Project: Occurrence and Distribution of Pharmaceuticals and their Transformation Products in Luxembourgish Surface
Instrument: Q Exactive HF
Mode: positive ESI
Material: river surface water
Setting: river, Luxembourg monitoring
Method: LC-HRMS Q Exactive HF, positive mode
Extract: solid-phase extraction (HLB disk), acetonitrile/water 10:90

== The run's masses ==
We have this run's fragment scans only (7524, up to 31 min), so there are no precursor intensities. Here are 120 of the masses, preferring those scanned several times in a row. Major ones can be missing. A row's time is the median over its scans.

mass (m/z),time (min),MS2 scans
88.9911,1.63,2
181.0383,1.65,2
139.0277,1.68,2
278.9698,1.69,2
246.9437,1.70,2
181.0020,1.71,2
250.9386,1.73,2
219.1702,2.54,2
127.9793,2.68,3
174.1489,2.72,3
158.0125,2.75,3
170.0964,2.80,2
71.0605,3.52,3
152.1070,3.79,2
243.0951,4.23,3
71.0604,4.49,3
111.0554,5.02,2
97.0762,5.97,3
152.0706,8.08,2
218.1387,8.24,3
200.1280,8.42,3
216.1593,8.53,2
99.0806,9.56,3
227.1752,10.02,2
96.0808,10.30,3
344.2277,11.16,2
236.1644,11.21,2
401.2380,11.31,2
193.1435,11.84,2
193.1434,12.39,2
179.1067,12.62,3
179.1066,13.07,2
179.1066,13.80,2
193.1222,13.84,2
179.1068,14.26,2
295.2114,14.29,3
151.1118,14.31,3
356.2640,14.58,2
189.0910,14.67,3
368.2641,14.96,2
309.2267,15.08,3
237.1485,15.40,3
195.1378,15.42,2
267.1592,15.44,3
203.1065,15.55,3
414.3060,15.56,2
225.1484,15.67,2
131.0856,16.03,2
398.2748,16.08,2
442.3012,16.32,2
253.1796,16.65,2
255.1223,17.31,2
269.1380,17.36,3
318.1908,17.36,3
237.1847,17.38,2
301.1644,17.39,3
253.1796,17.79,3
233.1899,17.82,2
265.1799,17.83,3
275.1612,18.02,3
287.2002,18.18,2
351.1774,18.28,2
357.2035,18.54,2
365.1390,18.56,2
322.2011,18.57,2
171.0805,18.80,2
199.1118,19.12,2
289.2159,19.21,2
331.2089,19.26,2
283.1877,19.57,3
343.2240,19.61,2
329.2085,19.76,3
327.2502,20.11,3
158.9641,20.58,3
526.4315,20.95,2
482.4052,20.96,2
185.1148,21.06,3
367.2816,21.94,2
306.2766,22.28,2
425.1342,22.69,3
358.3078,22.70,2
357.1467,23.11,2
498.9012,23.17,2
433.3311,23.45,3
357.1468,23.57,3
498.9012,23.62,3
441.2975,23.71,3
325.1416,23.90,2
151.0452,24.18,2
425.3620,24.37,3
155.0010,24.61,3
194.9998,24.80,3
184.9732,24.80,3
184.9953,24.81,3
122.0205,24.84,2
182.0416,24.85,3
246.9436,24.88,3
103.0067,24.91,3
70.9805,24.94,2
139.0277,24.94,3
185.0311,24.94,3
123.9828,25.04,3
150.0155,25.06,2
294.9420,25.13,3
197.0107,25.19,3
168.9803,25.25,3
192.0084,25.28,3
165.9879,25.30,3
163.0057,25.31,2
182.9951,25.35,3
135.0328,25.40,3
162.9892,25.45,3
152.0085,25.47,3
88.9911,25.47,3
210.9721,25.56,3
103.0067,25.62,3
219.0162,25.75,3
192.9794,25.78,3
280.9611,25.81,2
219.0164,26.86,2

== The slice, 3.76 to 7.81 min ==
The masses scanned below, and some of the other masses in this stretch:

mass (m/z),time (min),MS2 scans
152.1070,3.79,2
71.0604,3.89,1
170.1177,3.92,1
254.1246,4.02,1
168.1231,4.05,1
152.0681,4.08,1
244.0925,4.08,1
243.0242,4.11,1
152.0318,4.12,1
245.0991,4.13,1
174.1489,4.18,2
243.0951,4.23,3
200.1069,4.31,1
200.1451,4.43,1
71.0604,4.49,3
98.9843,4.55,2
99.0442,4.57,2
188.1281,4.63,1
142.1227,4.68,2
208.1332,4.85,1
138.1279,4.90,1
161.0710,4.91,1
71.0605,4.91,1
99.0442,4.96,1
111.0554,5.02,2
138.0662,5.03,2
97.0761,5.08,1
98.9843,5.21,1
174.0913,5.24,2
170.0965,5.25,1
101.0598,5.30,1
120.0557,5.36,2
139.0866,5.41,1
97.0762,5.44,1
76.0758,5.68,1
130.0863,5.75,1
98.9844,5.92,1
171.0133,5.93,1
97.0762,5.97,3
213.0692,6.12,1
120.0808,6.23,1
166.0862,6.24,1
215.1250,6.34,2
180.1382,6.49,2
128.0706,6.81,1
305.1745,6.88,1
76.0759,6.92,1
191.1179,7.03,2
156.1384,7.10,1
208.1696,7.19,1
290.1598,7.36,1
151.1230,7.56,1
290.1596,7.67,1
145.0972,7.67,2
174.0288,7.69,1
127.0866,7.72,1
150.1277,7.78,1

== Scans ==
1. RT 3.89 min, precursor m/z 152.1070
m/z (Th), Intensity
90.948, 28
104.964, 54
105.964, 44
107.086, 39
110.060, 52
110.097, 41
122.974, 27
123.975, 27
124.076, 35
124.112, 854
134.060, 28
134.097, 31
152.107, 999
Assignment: Ion formula C9H14NO+; adduct and structure open. Estimated probability 0.99.
Peak formulas, by exact mass:
- 107.086 C8H11+ (loss of CH3NO)
- 110.060 C6H8NO+ (loss of C3H6)
- 110.097 C7H12N+ (loss of C2H2O)
- 124.076 C7H10NO+ (loss of C2H4)
- 124.112 C8H14N+ (loss of CO)
- 152.107 C9H14NO+ (precursor)

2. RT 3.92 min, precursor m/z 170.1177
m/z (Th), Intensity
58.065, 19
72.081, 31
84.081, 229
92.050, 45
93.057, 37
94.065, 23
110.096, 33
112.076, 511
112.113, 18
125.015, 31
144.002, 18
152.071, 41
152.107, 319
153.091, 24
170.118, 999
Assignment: Ion C9H16NO2+, likely [M+H]+ of C9H15NO2; structure open. Estimated probability 0.86.
Peak formulas, by exact mass:
- 72.081 C4H10N+ (loss of C5H6O2)
- 84.081 C5H10N+ (loss of C4H6O2)
- 92.050 C6H6N+
- 94.065 C6H8N+ (loss of C3H8O2)
- 110.096 C7H12N+ (loss of C2H4O2)
- 112.076 C6H10NO+ (loss of C3H6O)
- 152.107 C9H14NO+ (loss of H2O)
- 153.091 C9H13O2+ (loss of NH3)
- 170.118 C9H16NO2+ (precursor)

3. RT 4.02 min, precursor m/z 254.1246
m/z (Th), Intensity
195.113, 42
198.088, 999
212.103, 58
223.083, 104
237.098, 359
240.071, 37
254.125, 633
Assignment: Ion C10H16N5O3+, likely [M+H]+ of C10H15N5O3; structure open. Estimated probability 0.88.
Peak formulas, by exact mass:
- 198.088 C8H12N3O3+ (loss of C2H4N2)
- 212.103 C9H14N3O3+ (loss of CH2N2)
- 223.083 C9H11N4O3+ (loss of CH5N)
- 237.098 C10H13N4O3+ (loss of NH3)
- 254.125 C10H16N5O3+ (precursor)

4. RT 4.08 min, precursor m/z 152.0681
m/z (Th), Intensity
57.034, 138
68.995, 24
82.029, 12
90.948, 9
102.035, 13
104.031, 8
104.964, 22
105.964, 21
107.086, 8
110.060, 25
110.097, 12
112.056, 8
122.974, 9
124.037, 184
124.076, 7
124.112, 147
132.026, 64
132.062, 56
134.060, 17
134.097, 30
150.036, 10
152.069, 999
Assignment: Ion formula C6H11NNaO2+; adduct and structure open. This ion alone may not settle the call. Estimated probability 0.90.
Peak formulas, by exact mass:
- 57.034 C3H5O+ (loss of C3H6NNaO)
- 68.995 CH2NaO2+ (loss of C5H9N)
- 82.029 C4H4NO+
- 110.060 C6H8NO+
- 124.037 C4H7NNaO2+ (loss of C2H4)
- 152.069 C6H11NNaO2+ (precursor)

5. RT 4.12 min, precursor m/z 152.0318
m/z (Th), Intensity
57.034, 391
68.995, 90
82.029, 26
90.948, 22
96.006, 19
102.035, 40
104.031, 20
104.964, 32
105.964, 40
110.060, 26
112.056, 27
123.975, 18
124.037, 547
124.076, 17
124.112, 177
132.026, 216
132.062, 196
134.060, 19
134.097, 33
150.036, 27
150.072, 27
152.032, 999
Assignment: Ion formula C5H7NNaO3+; adduct and structure open. This ion alone may not settle the call. Estimated probability 0.91.
Peak formulas, by exact mass:
- 57.034 C3H5O+ (loss of C2H2NNaO2)
- 68.995 CH2NaO2+ (loss of C4H5NO)
- 82.029 C4H4NO+ (loss of CH3NaO2)
- 124.037 C4H7NNaO2+ (loss of CO)
- 152.032 C5H7NNaO3+ (precursor)

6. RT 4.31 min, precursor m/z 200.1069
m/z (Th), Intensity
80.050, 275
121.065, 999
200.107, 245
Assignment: Ion formula C13H14NO+; adduct and structure open. Estimated probability 1.00.
Peak formulas, by exact mass:
- 80.050 C5H6N+
- 121.065 C8H9O+ (loss of C5H5N)
- 200.107 C13H14NO+ (precursor)
Candidates, with the chance of each:
- 4-(2-pyridin-1-ium-1-ylethyl)phenolate, [O-]c1ccc(CC[n+]2ccccc2)cc1 as [M]+, p=0.49
- 2-(2-pyridin-1-ium-1-ylethyl)phenol, Oc1ccccc1CC[n+]1ccccc1 as [M]+, p=0.07
- none of these, p=0.44

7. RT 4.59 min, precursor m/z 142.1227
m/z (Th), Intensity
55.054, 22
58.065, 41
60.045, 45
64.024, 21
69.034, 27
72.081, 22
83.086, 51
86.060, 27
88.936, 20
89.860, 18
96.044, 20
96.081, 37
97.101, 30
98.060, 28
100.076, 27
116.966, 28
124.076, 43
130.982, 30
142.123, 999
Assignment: Ion formula C8H16NO+; adduct and structure open. Estimated probability 0.96.
Peak formulas, by exact mass:
- 55.054 C4H7+ (loss of C4H9NO)
- 58.065 C3H8N+ (loss of C5H8O)
- 60.045 C2H6NO+ (loss of C6H10)
- 69.034 C4H5O+ (loss of C4H11N)
- 72.081 C4H10N+ (loss of C4H6O)
- 83.086 C6H11+ (loss of C2H5NO)
- 86.060 C4H8NO+ (loss of C4H8)
- 96.081 C6H10N+ (loss of C2H6O)
- 97.101 C7H13+ (loss of CH3NO)
- 98.060 C5H8NO+ (loss of C3H8)
- 100.076 C5H10NO+ (loss of C3H6)
- 142.123 C8H16NO+ (precursor)
Candidates for C8H15NO [M+H]+, with the chance of each:
- N-Cyclohexylacetamide, CC(=O)NC1CCCCC1, p=0.16
- none of these, p=0.84

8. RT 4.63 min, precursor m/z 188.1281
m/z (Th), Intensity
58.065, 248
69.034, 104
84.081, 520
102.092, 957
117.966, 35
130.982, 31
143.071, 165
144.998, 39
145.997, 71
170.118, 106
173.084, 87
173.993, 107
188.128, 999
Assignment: Ion C9H18NO3+, likely [M+H]+ of C9H17NO3; structure open. Estimated probability 0.98.
Peak formulas, by exact mass:
- 58.065 C3H8N+
- 69.034 C4H5O+
- 84.081 C5H10N+
- 102.092 C5H12NO+ (loss of C4H6O2)
- 143.071 C7H11O3+ (loss of C2H7N)
- 170.118 C9H16NO2+ (loss of H2O)
- 188.128 C9H18NO3+ (precursor)

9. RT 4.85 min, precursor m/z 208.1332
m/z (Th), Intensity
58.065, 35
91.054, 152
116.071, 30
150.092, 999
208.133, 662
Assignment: Ion formula C12H18NO2+; adduct and structure open. Estimated probability 0.99.
Peak formulas, by exact mass:
- 91.054 C7H7+
- 150.092 C9H12NO+ (loss of C3H6O)
- 208.133 C12H18NO2+ (precursor)

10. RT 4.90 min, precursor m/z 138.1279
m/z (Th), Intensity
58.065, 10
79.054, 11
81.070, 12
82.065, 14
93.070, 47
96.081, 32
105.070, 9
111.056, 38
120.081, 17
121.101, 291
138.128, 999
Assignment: Ion formula C9H16N+; adduct and structure open. Estimated probability 1.00.
Peak formulas, by exact mass:
- 81.070 C6H9+ (loss of C3H7N)
- 82.065 C5H8N+ (loss of C4H8)
- 93.070 C7H9+ (loss of C2H7N)
- 96.081 C6H10N+ (loss of C3H6)
- 121.101 C9H13+ (loss of NH3)
- 138.128 C9H16N+ (precursor)

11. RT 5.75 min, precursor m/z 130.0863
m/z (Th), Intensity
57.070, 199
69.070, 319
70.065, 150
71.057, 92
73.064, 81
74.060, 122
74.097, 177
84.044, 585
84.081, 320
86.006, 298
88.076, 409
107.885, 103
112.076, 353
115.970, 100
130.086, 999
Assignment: Ion formula C6H12NO2+; adduct and structure open. Estimated probability 1.00.
Peak formulas, by exact mass:
- 57.070 C4H9+ (loss of C2H3NO2)
- 69.070 C5H9+ (loss of CH3NO2)
- 70.065 C4H8N+ (loss of C2H4O2)
- 73.064 C4H9O+ (loss of C2H3NO)
- 74.060 C3H8NO+ (loss of C3H4O)
- 74.097 C4H12N+ (loss of C2O2)
- 84.044 C4H6NO+ (loss of C2H6O)
- 84.081 C5H10N+ (loss of CH2O2)
- 88.076 C4H10NO+ (loss of C2H2O)
- 112.076 C6H10NO+ (loss of H2O)
- 130.086 C6H12NO2+ (precursor)

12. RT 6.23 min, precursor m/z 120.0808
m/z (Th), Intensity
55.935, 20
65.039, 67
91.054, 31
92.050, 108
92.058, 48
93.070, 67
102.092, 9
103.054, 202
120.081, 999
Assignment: Ion formula C8H10N+; adduct and structure open. Estimated probability 1.00. Class: Organonitrogen compounds. Possibly formed in the source.
Peak formulas, by exact mass:
- 65.039 C5H5+ (loss of C3H5N)
- 91.054 C7H7+ (loss of CH3N)
- 92.050 C6H6N+ (loss of C2H4)
- 93.070 C7H9+ (loss of HCN)
- 103.054 C8H7+ (loss of NH3)
- 120.081 C8H10N+ (precursor)

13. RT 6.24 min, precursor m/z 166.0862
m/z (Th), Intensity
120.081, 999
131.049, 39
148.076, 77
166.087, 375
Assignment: Ion formula C9H12NO2+; adduct and structure open. Estimated probability 1.00. Class: Carboxylic acids and derivatives.
Peak formulas, by exact mass:
- 120.081 C8H10N+ (loss of CH2O2)
- 148.076 C9H10NO+ (loss of H2O)
- 166.087 C9H12NO2+ (precursor)

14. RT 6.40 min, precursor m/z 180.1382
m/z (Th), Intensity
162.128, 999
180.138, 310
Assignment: Ion formula C11H18NO+; adduct and structure open. Estimated probability 1.00.
Peak formulas, by exact mass:
- 162.128 C11H16N+ (loss of H2O)
- 180.138 C11H18NO+ (precursor)

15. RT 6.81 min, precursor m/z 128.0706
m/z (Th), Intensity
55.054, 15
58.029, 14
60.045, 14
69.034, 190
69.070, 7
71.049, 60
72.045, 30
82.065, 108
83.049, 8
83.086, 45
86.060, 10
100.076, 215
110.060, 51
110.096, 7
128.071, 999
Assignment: Ion C6H10NO2+, likely [M+H]+ of C6H9NO2; structure open. Estimated probability 0.86.
Peak formulas, by exact mass:
- 55.054 C4H7+ (loss of C2H3NO2)
- 58.029 C2H4NO+ (loss of C4H6O)
- 60.045 C2H6NO+ (loss of C4H4O)
- 69.034 C4H5O+ (loss of C2H5NO)
- 71.049 C4H7O+ (loss of C2H3NO)
- 72.045 C3H6NO+ (loss of C3H4O)
- 82.065 C5H8N+ (loss of CH2O2)
- 86.060 C4H8NO+ (loss of C2H2O)
- 100.076 C5H10NO+ (loss of CO)
- 110.060 C6H8NO+ (loss of H2O)
- 128.071 C6H10NO2+ (precursor)

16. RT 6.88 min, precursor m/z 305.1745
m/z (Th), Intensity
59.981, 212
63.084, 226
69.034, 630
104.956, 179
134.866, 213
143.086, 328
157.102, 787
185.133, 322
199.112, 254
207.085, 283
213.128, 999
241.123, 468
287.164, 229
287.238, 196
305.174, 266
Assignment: Ion formula C18H25O4+; adduct and structure open. Estimated probability 0.99.
Peak formulas, by exact mass:
- 69.034 C4H5O+
- 143.086 C11H11+
- 157.102 C12H13+
- 185.133 C14H17+
- 199.112 C14H15O+
- 213.128 C15H17O+ (loss of C3H8O3)
- 241.123 C16H17O2+
- 287.164 C18H23O3+ (loss of H2O)
- 305.174 C18H25O4+ (precursor)

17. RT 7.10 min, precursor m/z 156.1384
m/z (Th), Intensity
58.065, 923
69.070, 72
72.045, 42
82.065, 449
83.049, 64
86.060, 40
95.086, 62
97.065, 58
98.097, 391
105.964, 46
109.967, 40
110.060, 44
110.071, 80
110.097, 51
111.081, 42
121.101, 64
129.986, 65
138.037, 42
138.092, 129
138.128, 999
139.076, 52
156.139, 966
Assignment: Ion C9H18NO+, likely [M+H]+ of C9H17NO; structure open. Estimated probability 0.92.
Peak formulas, by exact mass:
- 58.065 C3H8N+ (loss of C6H10O)
- 69.070 C5H9+ (loss of C4H9NO)
- 72.045 C3H6NO+ (loss of C6H12)
- 82.065 C5H8N+ (loss of C4H10O)
- 83.049 C5H7O+ (loss of C4H11N)
- 95.086 C7H11+ (loss of C2H7NO)
- 97.065 C6H9O+ (loss of C3H9N)
- 98.097 C6H12N+ (loss of C3H6O)
- 110.097 C7H12N+ (loss of C2H6O)
- 111.081 C7H11O+ (loss of C2H7N)
- 121.101 C9H13+ (loss of H2O + NH3)
- 138.128 C9H16N+ (loss of H2O)
- 156.139 C9H18NO+ (precursor)
Candidates for C9H17NO [M+H]+, with the chance of each:
- Triacetonamine, CC1(C)CC(=O)CC(C)(C)N1, p=0.20
- none of these, p=0.80

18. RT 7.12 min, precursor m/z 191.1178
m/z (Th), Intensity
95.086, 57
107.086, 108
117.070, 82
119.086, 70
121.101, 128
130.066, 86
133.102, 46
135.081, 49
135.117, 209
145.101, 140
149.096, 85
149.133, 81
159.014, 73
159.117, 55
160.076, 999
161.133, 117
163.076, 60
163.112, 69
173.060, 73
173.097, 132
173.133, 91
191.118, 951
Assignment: Ion C11H15N2O+, likely [M+H]+ of C11H14N2O; structure open. Estimated probability 0.92.
Peak formulas, by exact mass:
- 95.086 C7H11+ (loss of C4H4N2O)
- 107.086 C8H11+ (loss of C3H4N2O)
- 117.070 C9H9+ (loss of C2H6N2O)
- 119.086 C9H11+ (loss of C2H4N2O)
- 121.101 C9H13+ (loss of C2H2N2O)
- 130.066 C9H8N+ (loss of C2H7NO)
- 133.102 C10H13+ (loss of CH2N2O)
- 135.081 C9H11O+ (loss of C2H4N2)
- 135.117 C10H15+ (loss of CN2O)
- 149.096 C10H13O+ (loss of CH2N2)
- 160.076 C10H10NO+ (loss of CH5N)
- 191.118 C11H15N2O+ (precursor)
Candidates for C11H14N2O [M+H]+, with the chance of each:
- N-Methylserotonin, CNCCc1c[nH]c2ccc(O)cc12, p=0.21
- alline, CN1CCC2(O)c3ccccc3NC12, p=0.05
- none of these, p=0.74

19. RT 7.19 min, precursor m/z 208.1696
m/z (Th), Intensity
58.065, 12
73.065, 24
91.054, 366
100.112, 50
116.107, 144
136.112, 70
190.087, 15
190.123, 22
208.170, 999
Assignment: Ion formula C13H22NO+; adduct and structure open. Estimated probability 1.00. Class: Benzene and substituted derivatives.
Peak formulas, by exact mass:
- 73.065 C4H9O+
- 91.054 C7H7+
- 100.112 C6H14N+
- 116.107 C6H14NO+ (loss of C7H8)
- 136.112 C9H14N+ (loss of C4H8O)
- 208.170 C13H22NO+ (precursor)
Candidates for C13H22NO [M]+, with the chance of each:
- C[N+](C)(CCCCO)Cc1ccccc1 (in silico), p=0.14
- CCC(O)C[N+](C)(C)Cc1ccccc1 (in silico), p=0.08
- none of these, p=0.78

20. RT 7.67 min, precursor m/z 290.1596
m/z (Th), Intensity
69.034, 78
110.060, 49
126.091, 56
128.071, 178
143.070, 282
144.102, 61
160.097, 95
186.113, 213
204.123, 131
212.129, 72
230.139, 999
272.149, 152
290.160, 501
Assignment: Ion C13H24NO6+, likely [M+H]+ of C13H23NO6; structure open. Estimated probability 0.92.
Peak formulas, by exact mass:
- 69.034 C4H5O+
- 110.060 C6H8NO+
- 126.091 C7H12NO+
- 128.071 C6H10NO2+
- 143.070 C7H11O3+
- 144.102 C7H14NO2+
- 160.097 C7H14NO3+
- 186.113 C9H16NO3+
- 204.123 C9H18NO4+ (loss of C4H6O2)
- 212.129 C11H18NO3+ (loss of C2H6O3)
- 230.139 C11H20NO4+ (loss of C2H4O2)
- 272.149 C13H22NO5+ (loss of H2O)
- 290.160 C13H24NO6+ (precursor)

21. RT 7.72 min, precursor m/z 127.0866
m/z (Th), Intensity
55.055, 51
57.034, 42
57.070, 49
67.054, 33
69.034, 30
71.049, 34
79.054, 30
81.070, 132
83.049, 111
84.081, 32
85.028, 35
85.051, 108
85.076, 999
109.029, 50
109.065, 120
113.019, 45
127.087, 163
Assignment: Ion formula C6H11N2O+; adduct and structure open. Estimated probability 1.00.
Peak formulas, by exact mass:
- 55.055 C4H7+ (loss of C2H4N2O)
- 57.034 C3H5O+ (loss of C3H6N2)
- 57.070 C4H9+ (loss of C2H2N2O)
- 83.049 C5H7O+ (loss of CH4N2)
- 85.076 C4H9N2+ (loss of C2H2O)
- 127.087 C6H11N2O+ (precursor)

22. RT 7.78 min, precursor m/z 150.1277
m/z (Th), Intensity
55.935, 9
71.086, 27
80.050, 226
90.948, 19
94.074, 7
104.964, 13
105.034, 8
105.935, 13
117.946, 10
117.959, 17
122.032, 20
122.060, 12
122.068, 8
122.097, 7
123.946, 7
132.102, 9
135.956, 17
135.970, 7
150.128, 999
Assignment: Ion formula C10H16N+; adduct and structure open. Estimated probability 0.99.
Peak formulas, by exact mass:
- 71.086 C5H11+ (loss of C5H5N)
- 80.050 C5H6N+ (loss of C5H10)
- 150.128 C10H16N+ (precursor)
Candidates for C10H16N [M]+, with the chance of each:
- 1-pentylpyridin-1-ium, CCCCC[n+]1ccccc1, p=0.16
- 1-(3-methylbutyl)pyridin-1-ium, CC(C)CC[n+]1ccccc1, p=0.11
- 1-(2-methylbutyl)pyridin-1-ium, CCC(C)C[n+]1ccccc1, p=0.04
- none of these, p=0.69

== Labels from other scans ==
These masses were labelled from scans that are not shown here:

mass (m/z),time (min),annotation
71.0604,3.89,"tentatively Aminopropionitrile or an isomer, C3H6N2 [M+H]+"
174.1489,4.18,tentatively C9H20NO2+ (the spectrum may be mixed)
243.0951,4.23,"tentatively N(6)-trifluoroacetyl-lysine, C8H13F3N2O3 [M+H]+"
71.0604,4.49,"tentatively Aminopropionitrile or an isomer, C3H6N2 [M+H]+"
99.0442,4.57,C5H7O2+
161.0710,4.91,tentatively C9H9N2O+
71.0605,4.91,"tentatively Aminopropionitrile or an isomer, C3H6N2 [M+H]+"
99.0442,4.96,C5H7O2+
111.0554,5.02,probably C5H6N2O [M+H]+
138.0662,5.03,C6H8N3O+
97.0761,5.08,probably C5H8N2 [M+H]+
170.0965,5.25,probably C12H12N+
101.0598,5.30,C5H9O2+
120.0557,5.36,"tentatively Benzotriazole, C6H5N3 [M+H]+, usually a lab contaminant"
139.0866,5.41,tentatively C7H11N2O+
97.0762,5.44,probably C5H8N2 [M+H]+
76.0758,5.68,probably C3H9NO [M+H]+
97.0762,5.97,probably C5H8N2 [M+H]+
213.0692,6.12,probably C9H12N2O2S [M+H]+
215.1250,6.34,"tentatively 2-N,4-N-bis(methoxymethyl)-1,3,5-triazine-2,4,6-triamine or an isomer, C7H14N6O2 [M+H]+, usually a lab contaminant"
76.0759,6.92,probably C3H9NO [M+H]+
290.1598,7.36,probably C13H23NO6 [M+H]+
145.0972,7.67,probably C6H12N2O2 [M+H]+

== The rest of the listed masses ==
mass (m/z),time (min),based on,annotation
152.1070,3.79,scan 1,C9H14NO+
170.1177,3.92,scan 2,probably C9H15NO2 [M+H]+
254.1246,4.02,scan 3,probably C10H15N5O3 [M+H]+
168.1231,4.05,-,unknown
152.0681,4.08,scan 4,probably C6H11NNaO2+
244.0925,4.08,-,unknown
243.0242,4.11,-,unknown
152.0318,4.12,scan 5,probably C5H7NNaO3+
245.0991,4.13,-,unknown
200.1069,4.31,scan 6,C13H14NO+
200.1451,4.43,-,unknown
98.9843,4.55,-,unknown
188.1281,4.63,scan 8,probably C9H17NO3 [M+H]+
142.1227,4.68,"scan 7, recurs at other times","C8H16NO+ (perhaps background, or a peak's tail)"
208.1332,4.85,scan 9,C12H18NO2+
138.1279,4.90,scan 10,C9H16N+
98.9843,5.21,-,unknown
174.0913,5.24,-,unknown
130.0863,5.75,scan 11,C6H12NO2+
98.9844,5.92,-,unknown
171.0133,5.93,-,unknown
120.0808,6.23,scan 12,C8H10N+
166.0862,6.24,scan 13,C9H12NO2+
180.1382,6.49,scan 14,C11H18NO+
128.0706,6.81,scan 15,probably C6H9NO2 [M+H]+
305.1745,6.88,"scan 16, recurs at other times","C18H25O4+ (perhaps background, or a peak's tail)"
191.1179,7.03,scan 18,probably C11H14N2O [M+H]+
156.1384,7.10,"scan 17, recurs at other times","probably C9H17NO [M+H]+ (perhaps background, or a peak's tail)"
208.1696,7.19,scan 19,C13H22NO+
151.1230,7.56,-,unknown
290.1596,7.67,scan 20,probably C13H23NO6 [M+H]+
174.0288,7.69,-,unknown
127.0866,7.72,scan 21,C6H11N2O+
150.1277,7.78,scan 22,C10H16N+